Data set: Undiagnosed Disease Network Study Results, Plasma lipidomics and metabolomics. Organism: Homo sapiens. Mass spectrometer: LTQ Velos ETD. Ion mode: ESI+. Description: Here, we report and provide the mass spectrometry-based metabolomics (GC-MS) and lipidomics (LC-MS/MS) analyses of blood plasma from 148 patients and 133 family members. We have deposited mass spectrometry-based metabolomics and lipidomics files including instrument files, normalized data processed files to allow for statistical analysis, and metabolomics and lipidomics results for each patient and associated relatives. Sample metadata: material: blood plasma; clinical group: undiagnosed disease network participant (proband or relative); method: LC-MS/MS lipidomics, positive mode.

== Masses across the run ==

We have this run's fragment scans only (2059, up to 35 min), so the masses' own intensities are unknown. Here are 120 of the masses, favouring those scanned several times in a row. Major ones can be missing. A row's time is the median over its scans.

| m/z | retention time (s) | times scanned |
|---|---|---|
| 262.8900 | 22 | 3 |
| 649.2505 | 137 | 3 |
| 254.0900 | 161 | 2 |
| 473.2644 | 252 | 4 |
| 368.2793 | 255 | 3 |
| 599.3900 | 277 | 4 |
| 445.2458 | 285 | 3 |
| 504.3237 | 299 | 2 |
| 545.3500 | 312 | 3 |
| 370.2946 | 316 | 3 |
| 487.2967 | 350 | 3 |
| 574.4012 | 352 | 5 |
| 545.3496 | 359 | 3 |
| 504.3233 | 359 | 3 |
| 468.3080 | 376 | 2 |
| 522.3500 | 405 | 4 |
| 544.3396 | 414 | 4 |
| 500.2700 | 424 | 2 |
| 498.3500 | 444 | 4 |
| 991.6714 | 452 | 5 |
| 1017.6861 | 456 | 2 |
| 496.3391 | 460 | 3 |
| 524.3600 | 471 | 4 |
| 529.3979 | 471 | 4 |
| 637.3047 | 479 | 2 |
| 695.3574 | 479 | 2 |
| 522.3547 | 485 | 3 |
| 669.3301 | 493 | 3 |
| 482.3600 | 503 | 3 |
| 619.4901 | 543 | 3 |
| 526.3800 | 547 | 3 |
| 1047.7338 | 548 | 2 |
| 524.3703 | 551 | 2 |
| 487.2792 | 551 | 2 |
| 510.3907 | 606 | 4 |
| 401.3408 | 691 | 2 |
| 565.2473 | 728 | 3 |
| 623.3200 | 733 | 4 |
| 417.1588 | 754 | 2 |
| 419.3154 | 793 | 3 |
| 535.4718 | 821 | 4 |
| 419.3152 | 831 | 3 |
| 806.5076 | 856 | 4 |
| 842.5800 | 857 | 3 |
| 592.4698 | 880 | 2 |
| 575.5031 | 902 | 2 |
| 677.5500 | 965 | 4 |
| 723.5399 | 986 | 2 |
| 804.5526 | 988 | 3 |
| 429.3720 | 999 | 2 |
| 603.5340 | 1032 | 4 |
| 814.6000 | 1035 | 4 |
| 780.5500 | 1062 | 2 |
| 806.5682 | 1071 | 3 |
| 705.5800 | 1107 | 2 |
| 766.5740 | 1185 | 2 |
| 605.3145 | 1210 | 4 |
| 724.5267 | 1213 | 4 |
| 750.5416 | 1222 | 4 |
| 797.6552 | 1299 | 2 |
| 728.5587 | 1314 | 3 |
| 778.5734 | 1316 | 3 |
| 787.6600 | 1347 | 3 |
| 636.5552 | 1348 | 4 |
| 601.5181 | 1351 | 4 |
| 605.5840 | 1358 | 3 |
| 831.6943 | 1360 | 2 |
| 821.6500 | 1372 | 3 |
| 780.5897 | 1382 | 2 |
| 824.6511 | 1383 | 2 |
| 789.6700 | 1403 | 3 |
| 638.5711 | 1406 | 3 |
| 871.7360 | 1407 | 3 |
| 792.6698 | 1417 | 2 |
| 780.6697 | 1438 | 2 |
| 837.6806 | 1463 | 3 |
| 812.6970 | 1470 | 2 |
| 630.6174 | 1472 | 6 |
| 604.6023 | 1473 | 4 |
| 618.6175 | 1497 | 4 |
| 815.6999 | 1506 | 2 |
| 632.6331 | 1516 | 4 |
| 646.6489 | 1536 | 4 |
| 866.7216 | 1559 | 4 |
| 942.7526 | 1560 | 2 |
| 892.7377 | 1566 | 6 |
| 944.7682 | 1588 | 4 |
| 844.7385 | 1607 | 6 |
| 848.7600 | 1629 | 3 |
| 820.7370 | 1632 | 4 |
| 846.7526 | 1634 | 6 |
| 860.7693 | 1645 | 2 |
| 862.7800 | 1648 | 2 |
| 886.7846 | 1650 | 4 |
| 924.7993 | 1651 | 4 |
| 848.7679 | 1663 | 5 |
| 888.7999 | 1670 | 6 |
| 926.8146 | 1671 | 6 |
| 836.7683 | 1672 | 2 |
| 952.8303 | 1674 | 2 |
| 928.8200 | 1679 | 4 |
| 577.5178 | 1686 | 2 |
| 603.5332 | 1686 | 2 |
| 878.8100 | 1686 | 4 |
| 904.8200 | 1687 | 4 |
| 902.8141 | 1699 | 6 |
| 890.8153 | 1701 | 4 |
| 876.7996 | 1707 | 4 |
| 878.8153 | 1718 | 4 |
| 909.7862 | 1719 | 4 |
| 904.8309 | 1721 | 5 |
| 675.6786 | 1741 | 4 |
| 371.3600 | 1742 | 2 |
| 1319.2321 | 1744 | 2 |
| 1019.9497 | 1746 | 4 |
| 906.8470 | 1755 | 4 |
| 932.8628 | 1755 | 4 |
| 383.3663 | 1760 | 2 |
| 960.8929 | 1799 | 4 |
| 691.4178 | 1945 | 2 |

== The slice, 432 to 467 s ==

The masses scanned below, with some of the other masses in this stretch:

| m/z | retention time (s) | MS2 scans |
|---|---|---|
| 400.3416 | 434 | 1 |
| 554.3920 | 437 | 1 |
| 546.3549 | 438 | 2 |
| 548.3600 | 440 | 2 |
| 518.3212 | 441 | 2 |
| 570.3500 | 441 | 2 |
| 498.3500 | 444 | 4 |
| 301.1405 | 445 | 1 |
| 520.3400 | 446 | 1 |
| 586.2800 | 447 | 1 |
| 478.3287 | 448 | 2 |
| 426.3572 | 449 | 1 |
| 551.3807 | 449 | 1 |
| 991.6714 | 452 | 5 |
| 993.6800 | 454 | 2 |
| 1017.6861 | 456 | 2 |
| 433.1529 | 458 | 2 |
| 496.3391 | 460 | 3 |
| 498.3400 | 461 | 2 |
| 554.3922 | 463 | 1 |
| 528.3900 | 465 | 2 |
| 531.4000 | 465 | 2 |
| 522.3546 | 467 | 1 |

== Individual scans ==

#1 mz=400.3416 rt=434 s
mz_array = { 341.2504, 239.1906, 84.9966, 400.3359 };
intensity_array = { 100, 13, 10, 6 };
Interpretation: The ion is C23H46NO4+. This scan alone may not settle the call. Much of the strong signal is not assigned to this ion.

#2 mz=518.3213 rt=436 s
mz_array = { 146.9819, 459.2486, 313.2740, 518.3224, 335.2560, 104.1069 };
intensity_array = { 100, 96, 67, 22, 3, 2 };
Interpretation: A weak lead: LPC 16:0, C24H50NO7P, [M+Na]+.
Annotated peaks:
  m/z 518.3224 C24H50NNaO7P+ precursor
  m/z 459.2486 C21H41NaO7P+ (C3H9N lost)
  m/z 313.2740 C19H37O3+
  m/z 146.9819 C2H5NaO4P+

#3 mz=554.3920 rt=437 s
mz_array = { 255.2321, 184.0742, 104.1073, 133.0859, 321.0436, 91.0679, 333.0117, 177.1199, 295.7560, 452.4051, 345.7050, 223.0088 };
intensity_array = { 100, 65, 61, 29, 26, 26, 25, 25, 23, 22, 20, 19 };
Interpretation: Best ion formula, uncertain: C26H57N3O7P+. This scan alone may not settle the call.
Annotated peaks:
  m/z 255.2321 C16H31O2+
  m/z 184.0742 C5H15NO4P+
  m/z 104.1073 C5H14NO+

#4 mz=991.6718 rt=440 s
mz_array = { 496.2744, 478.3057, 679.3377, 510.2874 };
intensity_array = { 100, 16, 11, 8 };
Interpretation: Best ion formula, uncertain: C48H101N2O14P2+. This scan alone may not settle the call.
Annotated peaks:
  m/z 478.3057 C20H50NO7P2+

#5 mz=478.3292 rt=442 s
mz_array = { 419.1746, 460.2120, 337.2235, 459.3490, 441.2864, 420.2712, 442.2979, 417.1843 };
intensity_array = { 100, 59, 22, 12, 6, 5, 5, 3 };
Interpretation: The ion is C24H49NO6P+. This scan alone may not settle the call. Much of the strong signal is not assigned to this ion.

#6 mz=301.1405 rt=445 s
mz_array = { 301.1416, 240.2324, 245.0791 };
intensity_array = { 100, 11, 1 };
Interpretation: The ion is C16H22NaO4+. Another ion of the same compound would help confirm this.

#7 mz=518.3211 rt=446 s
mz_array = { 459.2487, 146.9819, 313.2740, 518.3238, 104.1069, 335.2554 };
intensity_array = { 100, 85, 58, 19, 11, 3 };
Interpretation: A weak lead: LPC 16:0, C24H50NO7P, [M+Na]+.
Annotated peaks:
  m/z 518.3238 C24H50NNaO7P+ precursor
  m/z 459.2487 C21H41NaO7P+ (C3H9N lost)
  m/z 313.2740 C19H37O3+
  m/z 146.9819 C2H5NaO4P+
  m/z 104.1069 C5H14NO+

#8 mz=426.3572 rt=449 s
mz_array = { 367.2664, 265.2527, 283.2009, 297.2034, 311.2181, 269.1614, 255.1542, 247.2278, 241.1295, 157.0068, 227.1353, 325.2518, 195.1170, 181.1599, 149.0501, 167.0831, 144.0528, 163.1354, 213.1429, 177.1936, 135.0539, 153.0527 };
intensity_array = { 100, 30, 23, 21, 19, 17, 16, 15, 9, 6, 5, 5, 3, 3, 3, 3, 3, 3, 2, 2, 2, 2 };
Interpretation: Best ion formula, uncertain: C25H48NO4+. Much of the strong signal is not assigned to this ion.

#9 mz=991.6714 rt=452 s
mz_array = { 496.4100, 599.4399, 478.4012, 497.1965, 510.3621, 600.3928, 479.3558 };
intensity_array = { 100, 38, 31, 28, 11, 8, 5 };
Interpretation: The ion is C48H101N2O14P2+. This scan alone may not settle the call.

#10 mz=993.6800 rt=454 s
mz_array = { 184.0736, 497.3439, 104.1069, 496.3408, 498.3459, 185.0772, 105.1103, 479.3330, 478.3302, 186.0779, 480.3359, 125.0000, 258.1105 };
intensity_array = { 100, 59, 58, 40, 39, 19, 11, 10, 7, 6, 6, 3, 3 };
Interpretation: Best ion formula, uncertain: C48H101N2O14P2+. The selected precursor is its M+2 isotope peak.

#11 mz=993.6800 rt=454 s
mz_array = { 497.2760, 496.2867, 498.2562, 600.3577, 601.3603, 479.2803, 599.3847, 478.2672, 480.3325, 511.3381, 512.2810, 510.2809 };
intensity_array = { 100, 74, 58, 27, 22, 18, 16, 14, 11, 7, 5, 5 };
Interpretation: Best ion formula, uncertain: C48H101N2O14P2+. The selected precursor is its M+2 isotope peak.

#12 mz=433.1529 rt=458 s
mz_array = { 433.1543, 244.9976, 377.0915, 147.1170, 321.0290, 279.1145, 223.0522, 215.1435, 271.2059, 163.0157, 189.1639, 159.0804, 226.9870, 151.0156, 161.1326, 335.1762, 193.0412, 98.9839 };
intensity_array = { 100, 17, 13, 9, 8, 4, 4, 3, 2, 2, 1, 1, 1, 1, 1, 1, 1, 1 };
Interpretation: Losses from the precursor: C4H8 to 377.0915. By mass alone: 161.1326 C12H17+, 147.1170 C11H15+. Ranked ion formulas (unconfirmed): C24H27NaO4P+ 0.26.

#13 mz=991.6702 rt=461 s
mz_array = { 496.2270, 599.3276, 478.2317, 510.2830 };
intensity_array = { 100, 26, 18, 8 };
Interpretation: The ion is C48H101N2O14P2+. This scan alone may not settle the call.

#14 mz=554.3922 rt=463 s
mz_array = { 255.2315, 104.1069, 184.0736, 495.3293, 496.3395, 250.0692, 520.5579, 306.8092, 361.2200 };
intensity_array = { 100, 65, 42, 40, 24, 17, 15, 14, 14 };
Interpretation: Best ion formula, uncertain: C26H57N3O7P+. This scan alone may not settle the call.
Annotated peaks:
  m/z 496.3395 C24H51NO7P+ (C2H6N2 lost)
  m/z 255.2315 C16H31O2+
  m/z 184.0736 C5H15NO4P+
  m/z 104.1069 C5H14NO+

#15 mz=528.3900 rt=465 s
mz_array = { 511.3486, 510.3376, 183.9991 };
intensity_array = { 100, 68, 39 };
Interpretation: Best ion formula, uncertain: C29H54NO7+. This scan alone may not settle the call.

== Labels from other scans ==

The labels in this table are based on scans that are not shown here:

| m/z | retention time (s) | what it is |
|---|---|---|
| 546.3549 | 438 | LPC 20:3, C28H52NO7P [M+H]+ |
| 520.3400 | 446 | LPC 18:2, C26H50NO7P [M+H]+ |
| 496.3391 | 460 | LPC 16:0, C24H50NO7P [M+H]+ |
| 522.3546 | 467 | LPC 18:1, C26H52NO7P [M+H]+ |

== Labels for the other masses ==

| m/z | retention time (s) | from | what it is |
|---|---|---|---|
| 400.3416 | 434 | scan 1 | probably C23H46NO4+ (the spectrum may be mixed) |
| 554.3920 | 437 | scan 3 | tentatively C26H57N3O7P+ |
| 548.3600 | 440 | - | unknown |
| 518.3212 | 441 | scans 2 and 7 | tentatively LPC 16:0, C24H50NO7P [M+Na]+ |
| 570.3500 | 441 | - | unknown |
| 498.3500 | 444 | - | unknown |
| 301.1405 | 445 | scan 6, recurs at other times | probably C16H22NaO4+ (perhaps background, or a peak's tail) |
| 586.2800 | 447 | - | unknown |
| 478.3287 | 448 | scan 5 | probably C24H49NO6P+ (the spectrum may be mixed) |
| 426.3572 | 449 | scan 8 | tentatively C25H48NO4+ (the spectrum may be mixed) |
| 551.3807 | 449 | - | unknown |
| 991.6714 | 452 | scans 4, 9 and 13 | tentatively C48H101N2O14P2+ |
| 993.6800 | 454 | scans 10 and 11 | perhaps an isotope peak of C48H101N2O14P2+ |
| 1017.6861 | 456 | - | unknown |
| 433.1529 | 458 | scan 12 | unknown |
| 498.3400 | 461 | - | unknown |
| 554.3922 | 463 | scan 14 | tentatively C26H57N3O7P+ |
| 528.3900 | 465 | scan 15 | tentatively C29H54NO7+ |
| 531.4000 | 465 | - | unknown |